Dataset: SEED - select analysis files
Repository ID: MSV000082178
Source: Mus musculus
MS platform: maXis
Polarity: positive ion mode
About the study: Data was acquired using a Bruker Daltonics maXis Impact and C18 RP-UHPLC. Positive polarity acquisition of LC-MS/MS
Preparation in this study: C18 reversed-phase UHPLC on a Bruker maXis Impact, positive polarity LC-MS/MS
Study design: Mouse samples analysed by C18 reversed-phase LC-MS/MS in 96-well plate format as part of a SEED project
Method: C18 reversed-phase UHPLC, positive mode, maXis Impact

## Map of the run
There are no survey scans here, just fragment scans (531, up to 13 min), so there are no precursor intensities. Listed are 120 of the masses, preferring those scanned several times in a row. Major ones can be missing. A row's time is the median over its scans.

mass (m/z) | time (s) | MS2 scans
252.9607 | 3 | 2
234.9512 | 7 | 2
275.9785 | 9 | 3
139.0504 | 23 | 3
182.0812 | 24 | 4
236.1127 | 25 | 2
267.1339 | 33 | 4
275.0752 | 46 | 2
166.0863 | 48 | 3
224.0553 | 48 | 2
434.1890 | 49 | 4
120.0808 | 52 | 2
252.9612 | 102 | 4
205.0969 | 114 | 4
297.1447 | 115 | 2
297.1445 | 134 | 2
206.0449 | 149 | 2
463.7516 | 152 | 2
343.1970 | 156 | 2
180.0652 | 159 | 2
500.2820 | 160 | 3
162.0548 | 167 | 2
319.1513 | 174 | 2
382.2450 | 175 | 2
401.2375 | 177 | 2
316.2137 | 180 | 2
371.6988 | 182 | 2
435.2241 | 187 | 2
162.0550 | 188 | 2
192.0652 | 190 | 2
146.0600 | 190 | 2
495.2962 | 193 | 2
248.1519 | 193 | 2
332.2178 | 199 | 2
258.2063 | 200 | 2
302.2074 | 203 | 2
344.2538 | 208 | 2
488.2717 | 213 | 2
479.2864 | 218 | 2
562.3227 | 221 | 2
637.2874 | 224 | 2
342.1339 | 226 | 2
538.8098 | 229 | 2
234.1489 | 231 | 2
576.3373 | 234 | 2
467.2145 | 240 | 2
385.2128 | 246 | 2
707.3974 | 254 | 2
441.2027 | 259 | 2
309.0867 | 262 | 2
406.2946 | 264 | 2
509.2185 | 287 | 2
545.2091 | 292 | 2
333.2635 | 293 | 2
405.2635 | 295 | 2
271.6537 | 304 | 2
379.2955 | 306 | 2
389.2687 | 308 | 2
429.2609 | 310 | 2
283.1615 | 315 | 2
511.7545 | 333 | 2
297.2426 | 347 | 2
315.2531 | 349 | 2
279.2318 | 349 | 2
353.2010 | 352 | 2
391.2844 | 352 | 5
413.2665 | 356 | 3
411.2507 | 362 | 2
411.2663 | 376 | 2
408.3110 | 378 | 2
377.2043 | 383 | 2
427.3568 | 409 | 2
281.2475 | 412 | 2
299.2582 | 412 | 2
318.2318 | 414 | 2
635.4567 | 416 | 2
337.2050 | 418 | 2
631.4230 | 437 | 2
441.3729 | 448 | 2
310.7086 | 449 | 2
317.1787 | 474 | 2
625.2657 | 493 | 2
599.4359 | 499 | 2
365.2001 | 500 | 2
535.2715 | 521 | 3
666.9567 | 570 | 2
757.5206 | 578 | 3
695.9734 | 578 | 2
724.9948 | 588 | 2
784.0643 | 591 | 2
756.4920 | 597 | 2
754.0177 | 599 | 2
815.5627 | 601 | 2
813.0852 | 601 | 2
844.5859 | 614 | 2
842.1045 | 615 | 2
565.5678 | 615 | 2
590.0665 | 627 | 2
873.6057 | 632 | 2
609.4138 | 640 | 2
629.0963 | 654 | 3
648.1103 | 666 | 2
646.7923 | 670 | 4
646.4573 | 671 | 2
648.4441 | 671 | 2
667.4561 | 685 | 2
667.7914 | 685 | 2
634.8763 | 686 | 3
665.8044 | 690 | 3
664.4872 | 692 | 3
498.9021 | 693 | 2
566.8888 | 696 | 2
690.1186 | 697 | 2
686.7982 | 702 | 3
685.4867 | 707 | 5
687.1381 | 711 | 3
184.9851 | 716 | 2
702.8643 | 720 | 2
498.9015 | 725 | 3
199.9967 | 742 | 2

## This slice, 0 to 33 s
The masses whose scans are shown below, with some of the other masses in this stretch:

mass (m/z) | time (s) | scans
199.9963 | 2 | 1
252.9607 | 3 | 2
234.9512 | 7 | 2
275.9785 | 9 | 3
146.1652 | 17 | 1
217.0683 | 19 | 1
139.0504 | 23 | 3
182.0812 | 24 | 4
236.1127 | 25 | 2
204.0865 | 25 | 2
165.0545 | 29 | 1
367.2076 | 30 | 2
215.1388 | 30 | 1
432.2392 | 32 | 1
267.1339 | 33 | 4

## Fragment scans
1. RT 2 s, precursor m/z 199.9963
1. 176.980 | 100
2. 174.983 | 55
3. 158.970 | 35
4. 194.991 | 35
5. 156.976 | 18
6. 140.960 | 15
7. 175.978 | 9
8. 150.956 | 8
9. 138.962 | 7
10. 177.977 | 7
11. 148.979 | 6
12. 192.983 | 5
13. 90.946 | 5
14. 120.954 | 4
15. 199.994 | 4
Likely inorganic or metal-containing ion.

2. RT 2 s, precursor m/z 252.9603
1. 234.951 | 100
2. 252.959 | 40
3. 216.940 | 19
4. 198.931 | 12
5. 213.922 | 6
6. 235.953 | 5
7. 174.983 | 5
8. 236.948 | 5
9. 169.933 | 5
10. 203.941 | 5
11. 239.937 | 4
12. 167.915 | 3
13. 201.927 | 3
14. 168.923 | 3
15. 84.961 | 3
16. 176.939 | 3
Likely inorganic or metal-containing ion.

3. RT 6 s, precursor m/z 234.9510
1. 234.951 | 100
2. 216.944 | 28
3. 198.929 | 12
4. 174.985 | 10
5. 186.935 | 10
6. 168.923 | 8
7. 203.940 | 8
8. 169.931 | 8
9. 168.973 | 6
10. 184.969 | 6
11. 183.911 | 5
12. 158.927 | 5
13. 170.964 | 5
Likely inorganic or metal-containing ion.

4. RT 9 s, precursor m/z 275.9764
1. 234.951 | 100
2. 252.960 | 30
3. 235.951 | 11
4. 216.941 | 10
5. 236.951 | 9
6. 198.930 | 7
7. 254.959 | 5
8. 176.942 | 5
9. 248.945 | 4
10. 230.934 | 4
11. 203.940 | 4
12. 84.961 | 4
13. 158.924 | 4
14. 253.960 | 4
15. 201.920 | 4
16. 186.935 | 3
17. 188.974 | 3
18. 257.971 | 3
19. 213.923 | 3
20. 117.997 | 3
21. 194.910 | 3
Likely inorganic or metal-containing ion.

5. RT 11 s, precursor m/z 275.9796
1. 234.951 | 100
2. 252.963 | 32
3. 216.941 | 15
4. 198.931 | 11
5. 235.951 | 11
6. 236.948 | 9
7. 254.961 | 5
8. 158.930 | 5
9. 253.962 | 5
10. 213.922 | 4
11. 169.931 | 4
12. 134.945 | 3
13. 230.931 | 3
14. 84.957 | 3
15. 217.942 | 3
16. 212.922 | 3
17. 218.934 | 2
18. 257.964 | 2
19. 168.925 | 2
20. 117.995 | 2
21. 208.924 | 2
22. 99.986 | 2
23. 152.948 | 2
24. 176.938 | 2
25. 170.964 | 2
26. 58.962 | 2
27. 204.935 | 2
Likely inorganic or metal-containing ion.

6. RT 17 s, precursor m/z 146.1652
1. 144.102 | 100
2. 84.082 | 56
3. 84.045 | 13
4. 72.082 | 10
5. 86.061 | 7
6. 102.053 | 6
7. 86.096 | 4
Likely spermidine, NCCCCNCCCN (C7H19N3, [M+H]+). Some main peaks are unassigned, so the spectrum may be mixed.

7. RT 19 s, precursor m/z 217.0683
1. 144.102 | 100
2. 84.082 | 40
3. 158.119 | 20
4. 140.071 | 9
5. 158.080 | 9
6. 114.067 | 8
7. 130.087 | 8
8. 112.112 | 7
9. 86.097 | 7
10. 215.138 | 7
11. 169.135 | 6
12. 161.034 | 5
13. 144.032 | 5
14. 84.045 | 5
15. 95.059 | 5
Low-mass fragments fit 140.071 C7H10NO2+.

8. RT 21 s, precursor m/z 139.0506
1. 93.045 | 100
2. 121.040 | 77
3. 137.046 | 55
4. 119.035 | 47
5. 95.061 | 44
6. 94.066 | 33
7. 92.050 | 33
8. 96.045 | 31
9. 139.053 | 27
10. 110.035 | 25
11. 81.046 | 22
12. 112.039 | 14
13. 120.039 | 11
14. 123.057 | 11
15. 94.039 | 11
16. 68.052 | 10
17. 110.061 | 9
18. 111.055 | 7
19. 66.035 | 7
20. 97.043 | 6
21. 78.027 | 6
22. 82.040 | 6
Likely Urocanic acid, O=C(O)C=Cc1cnc[nH]1 (C6H6N2O2, [M+H]+). Class: Azoles.
Peak formulas, by exact mass:
m/z 66.035 C4H4N+ loss of C2H3NO2
m/z 93.045 C5H5N2+ loss of CH2O2
m/z 95.061 C5H7N2+ loss of CO2
m/z 96.045 C5H6NO+ loss of HNCO
m/z 111.055 C5H7N2O+ loss of CO
m/z 112.039 C5H6NO2+ loss of HCN
m/z 121.040 C6H5N2O+ loss of H2O
Candidates for C6H6N2O2 [M+H]+, with the chance of each:
Urocanic acid, O=C(O)C=Cc1cnc[nH]1 0.81
2-(1H-pyrimidin-6-ylidene)acetic acid, O=C(O)C=C1C=CN=CN1 0.06
other 0.13

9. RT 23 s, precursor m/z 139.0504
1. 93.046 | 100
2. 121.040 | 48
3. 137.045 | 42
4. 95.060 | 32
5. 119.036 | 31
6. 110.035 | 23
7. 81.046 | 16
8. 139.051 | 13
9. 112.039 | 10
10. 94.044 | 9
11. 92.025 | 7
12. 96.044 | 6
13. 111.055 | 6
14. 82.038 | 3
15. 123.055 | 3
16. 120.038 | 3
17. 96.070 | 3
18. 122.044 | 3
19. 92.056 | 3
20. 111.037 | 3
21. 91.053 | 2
Likely Urocanic acid, O=C(O)C=Cc1cnc[nH]1 (C6H6N2O2, [M+H]+). Class: Azoles.
Peak formulas, by exact mass:
m/z 93.046 C5H5N2+ loss of CH2O2
m/z 95.060 C5H7N2+ loss of CO2
m/z 96.044 C5H6NO+ loss of HNCO
m/z 111.055 C5H7N2O+ loss of CO
m/z 112.039 C5H6NO2+ loss of HCN
m/z 121.040 C6H5N2O+ loss of H2O
Candidates for C6H6N2O2 [M+H]+, with the chance of each:
Urocanic acid, O=C(O)C=Cc1cnc[nH]1 0.83
2-(1H-pyrimidin-6-ylidene)acetic acid, O=C(O)C=C1C=CN=CN1 0.06
other 0.11

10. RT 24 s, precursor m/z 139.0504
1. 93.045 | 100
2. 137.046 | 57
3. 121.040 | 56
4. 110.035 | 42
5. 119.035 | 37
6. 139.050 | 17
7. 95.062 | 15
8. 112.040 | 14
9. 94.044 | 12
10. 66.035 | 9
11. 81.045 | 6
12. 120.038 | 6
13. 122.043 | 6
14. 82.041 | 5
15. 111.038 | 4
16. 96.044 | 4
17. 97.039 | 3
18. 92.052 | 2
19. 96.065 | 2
Likely Urocanic acid, O=C(O)C=Cc1cnc[nH]1 (C6H6N2O2, [M+H]+). Class: Azoles.
Peak formulas, by exact mass:
m/z 81.045 C4H5N2+ loss of C2H2O2
m/z 93.045 C5H5N2+ loss of CH2O2
m/z 112.040 C5H6NO2+ loss of HCN
m/z 121.040 C6H5N2O+ loss of H2O
Candidates for C6H6N2O2 [M+H]+, with the chance of each:
Urocanic acid, O=C(O)C=Cc1cnc[nH]1 0.83
2-(1H-pyrimidin-6-ylidene)acetic acid, O=C(O)C=C1C=CN=CN1 0.06
other 0.11

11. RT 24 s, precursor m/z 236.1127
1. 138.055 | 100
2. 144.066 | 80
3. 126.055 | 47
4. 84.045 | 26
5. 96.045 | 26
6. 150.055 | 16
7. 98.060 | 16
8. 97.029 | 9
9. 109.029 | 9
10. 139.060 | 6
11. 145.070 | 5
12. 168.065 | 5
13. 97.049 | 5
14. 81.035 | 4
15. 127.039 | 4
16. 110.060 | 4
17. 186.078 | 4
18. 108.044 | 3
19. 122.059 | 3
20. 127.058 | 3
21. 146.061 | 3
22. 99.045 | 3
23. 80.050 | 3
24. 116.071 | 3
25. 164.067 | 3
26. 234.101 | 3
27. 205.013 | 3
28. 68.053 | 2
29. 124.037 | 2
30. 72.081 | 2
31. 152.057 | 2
Tentatively Methyl 2-acetamido-2-deoxy-glucopyranoside, COC1OC(CO)C(O)C(O)C1NC(C)=O (C9H17NO6, [M+H]+). Class: Organooxygen compounds.
Peak formulas, by exact mass:
m/z 84.045 C4H6NO+
m/z 96.045 C5H6NO+
m/z 97.029 C5H5O2+
m/z 98.060 C5H8NO+
m/z 109.029 C6H5O2+
m/z 110.060 C6H8NO+
m/z 126.055 C6H8NO2+
m/z 127.039 C6H7O3+
m/z 138.055 C7H8NO2+
m/z 144.066 C6H10NO3+ loss of C3H8O3
m/z 150.055 C8H8NO2+
m/z 168.065 C8H10NO3+
Candidates for C9H17NO6 [M+H]+, with the chance of each:
Methyl 2-acetamido-2-deoxy-glucopyranoside, COC1OC(CO)C(O)C(O)C1NC(C)=O 0.53
COC1C(O)C(CO)OC(O)C1NC(C)=O 0.12
other 0.35

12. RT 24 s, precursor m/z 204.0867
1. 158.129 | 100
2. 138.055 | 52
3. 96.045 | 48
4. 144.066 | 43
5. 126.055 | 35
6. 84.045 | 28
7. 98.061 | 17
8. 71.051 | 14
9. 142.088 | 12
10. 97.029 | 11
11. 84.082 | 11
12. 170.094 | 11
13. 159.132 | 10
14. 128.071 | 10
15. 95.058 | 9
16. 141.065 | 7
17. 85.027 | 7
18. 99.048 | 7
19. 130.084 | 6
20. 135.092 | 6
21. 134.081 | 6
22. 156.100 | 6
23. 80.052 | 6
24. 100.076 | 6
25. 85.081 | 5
Ion formula C8H14NO5+; adduct and structure open.
Peak formulas, by exact mass:
m/z 84.045 C4H6NO+
m/z 96.045 C5H6NO+
m/z 97.029 C5H5O2+
m/z 98.061 C5H8NO+
m/z 100.076 C5H10NO+
m/z 126.055 C6H8NO2+ loss of C2H6O3
m/z 128.071 C6H10NO2+ loss of C2H4O3
m/z 134.081 C5H12NO3+ loss of C3H2O2
m/z 138.055 C7H8NO2+
m/z 144.066 C6H10NO3+ loss of C2H4O2
Candidates, with the chance of each:
N-acetylglucosamine, CC(=O)NC1C(O)OC(CO)C(O)C1O as [M+H-H2O]+ 0.07
CC(=O)NC1C2OCC(O2)C(O)C1O as [M+H]+ 0.06
other 0.87

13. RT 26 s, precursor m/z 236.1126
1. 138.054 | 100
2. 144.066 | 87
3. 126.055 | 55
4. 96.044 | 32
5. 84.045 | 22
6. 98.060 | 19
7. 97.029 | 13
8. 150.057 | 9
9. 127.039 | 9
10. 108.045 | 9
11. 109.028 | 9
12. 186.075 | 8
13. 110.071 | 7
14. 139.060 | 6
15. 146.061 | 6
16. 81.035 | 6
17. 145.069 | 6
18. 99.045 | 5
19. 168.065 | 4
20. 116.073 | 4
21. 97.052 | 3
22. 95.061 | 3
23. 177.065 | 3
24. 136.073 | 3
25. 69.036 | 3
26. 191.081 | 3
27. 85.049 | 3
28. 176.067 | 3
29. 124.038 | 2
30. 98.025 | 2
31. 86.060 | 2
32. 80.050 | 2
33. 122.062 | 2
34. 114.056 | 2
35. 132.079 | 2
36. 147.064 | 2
Tentatively Methyl 2-acetamido-2-deoxy-glucopyranoside, COC1OC(CO)C(O)C(O)C1NC(C)=O (C9H17NO6, [M+H]+). Class: Organooxygen compounds.
Peak formulas, by exact mass:
m/z 84.045 C4H6NO+
m/z 96.044 C5H6NO+
m/z 97.029 C5H5O2+
m/z 98.060 C5H8NO+
m/z 99.045 C5H7O2+
m/z 108.045 C6H6NO+
m/z 109.028 C6H5O2+
m/z 126.055 C6H8NO2+
m/z 127.039 C6H7O3+
m/z 138.054 C7H8NO2+
m/z 144.066 C6H10NO3+ loss of C3H8O3
Candidates for C9H17NO6 [M+H]+, with the chance of each:
Methyl 2-acetamido-2-deoxy-glucopyranoside, COC1OC(CO)C(O)C(O)C1NC(C)=O 0.53
COC1C(O)C(CO)OC(O)C1NC(C)=O 0.12
other 0.35

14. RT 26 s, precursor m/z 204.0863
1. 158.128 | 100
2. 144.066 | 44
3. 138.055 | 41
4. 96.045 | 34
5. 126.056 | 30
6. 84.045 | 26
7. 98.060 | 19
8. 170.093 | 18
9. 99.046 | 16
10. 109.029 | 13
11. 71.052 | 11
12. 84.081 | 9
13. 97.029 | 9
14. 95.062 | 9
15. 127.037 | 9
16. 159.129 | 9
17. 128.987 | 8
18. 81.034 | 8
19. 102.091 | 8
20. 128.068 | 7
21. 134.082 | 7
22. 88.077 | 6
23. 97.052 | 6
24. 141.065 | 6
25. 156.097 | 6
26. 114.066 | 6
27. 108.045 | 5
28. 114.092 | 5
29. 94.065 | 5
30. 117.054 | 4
Ion formula C8H14NO5+; adduct and structure open.
Peak formulas, by exact mass:
m/z 81.034 C5H5O+
m/z 84.045 C4H6NO+
m/z 84.081 C5H10N+
m/z 88.077 C4H10NO+
m/z 94.065 C6H8N+
m/z 96.045 C5H6NO+
m/z 97.029 C5H5O2+
m/z 98.060 C5H8NO+
m/z 102.091 C5H12NO+
m/z 108.045 C6H6NO+
m/z 109.029 C6H5O2+
m/z 114.092 C6H12NO+ loss of C2H2O4
m/z 117.054 C5H9O3+ loss of C3H5NO2
m/z 126.056 C6H8NO2+ loss of C2H6O3
m/z 134.082 C5H12NO3+ loss of C3H2O2
m/z 138.055 C7H8NO2+
m/z 144.066 C6H10NO3+ loss of C2H4O2
Candidates, with the chance of each:
N-acetylglucosamine, CC(=O)NC1C(O)OC(CO)C(O)C1O as [M+H-H2O]+ 0.07
CC(=O)NC1C2OCC(O2)C(O)C1O as [M+H]+ 0.06
other 0.87

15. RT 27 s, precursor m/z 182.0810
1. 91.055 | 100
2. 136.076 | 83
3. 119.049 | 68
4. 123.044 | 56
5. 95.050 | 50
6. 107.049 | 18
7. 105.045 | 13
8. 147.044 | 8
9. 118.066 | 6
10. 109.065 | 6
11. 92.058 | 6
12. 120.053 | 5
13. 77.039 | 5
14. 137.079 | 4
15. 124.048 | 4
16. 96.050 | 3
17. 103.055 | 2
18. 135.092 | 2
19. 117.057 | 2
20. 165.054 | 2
Level 2: Tyrosine | C9H11NO3 | [M+H]+ | NC(Cc1ccc(O)cc1)C(=O)O.
Peak formulas, by exact mass:
m/z 77.039 C6H5+ phenyl
m/z 91.055 C7H7+ benzyl/tropylium
m/z 95.050 C6H7O+ loss of C3H5NO2
m/z 103.055 C8H7+ loss of CH5NO3
m/z 107.049 C7H7O+ hydroxybenzyl
m/z 109.065 C7H9O+ loss of C2H3NO2
m/z 118.066 C8H8N+ loss of CH2O2 + H2O
m/z 119.049 C8H7O+ loss of CH5NO2
m/z 123.044 C7H7O2+ loss of C2H5NO
m/z 136.076 C8H10NO+ tyrosine immonium
m/z 147.044 C9H7O2+ loss of H2O + NH3
m/z 165.054 C9H9O3+ loss of NH3

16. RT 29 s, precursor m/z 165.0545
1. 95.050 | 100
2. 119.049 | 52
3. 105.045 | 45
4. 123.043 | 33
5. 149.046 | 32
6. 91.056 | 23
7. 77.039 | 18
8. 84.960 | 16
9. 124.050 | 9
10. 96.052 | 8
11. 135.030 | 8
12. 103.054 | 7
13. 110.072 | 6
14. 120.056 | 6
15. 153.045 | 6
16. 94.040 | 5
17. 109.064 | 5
Appears at about the same time as scan 15, and the two masses fit one molecule, C9H11NO3, as [M+H]+ there and [M+H-NH3]+ here. That would make the ion C9H9O3+.
Peak formulas, by exact mass:
m/z 77.039 C6H5+ loss of C3H4O3
m/z 95.050 C6H7O+ loss of C3H2O2
m/z 103.054 C8H7+ loss of CH2O3
m/z 109.064 C7H9O+ loss of C2O2
m/z 119.049 C8H7O+ loss of CH2O2
m/z 123.043 C7H7O2+ loss of C2H2O

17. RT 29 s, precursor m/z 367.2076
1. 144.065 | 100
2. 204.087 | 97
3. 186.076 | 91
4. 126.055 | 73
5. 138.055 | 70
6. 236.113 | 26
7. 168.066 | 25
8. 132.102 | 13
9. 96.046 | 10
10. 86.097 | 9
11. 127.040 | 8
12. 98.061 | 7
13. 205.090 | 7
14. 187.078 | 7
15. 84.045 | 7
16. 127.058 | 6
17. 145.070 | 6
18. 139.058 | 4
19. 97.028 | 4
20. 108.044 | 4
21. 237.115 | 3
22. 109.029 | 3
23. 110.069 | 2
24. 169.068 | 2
Low-mass fragments fit 144.065 C6H10NO3+, 138.055 C7H8NO2+, 132.102 C6H14NO2+, 126.055 C6H8NO2+. Tentative formulas, best first: C15H31N2O8+, score 0.26.

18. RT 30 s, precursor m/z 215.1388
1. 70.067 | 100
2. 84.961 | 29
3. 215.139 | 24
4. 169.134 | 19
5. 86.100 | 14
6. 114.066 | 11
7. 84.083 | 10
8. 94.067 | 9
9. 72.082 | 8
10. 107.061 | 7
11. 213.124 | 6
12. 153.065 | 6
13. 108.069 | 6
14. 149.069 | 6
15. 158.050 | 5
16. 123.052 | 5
Ion formula C10H19N2O3+; adduct and structure open. A better scan would help confirm this.

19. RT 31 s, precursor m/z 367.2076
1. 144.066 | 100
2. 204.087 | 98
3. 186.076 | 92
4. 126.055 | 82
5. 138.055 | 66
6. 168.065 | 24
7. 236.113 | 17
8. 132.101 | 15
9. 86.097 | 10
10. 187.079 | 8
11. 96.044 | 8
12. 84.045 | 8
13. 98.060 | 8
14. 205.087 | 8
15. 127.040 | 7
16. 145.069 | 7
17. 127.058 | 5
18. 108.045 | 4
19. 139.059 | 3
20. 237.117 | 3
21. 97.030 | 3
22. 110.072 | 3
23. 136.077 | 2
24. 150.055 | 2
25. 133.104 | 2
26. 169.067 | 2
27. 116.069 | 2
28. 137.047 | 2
Low-mass fragments fit 144.066 C6H10NO3+, 138.055 C7H8NO2+, 127.040 C6H7O3+, 126.055 C6H8NO2+, 98.060 C5H8NO+, 96.044 C5H6NO+, 84.045 C4H6NO+. Tentative formulas, best first: C15H31N2O8+, score 0.33.

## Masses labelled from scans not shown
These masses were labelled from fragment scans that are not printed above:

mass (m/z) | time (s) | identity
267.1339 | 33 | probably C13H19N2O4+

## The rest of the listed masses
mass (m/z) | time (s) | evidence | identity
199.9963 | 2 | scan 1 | probably an inorganic or metal-containing ion
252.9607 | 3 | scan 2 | probably an inorganic or metal-containing ion
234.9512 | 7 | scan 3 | probably an inorganic or metal-containing ion
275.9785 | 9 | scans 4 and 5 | probably an inorganic or metal-containing ion
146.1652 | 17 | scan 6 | likely spermidine, C7H19N3 [M+H]+ (the spectrum may be mixed)
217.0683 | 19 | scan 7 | unlabelled
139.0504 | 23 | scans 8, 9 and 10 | likely Urocanic acid, C6H6N2O2 [M+H]+
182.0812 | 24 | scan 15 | putatively Tyrosine, C9H11NO3 [M+H]+
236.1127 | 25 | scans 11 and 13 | tentatively Methyl 2-acetamido-2-deoxy-glucopyranoside, C9H17NO6 [M+H]+
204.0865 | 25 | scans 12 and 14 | C8H14NO5+
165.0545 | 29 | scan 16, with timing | probably [M+H-NH3]+ of the molecule that gives 182.0812 (putatively Tyrosine)
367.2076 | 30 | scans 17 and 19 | unlabelled
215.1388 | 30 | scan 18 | probably C10H19N2O3+
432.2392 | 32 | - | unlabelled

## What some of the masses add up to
- At 24 s, 2 masses probably come from one molecule, putatively Tyrosine (C9H11NO3): 182.0812 [M+H]+ and 165.0545 [M+H-NH3]+.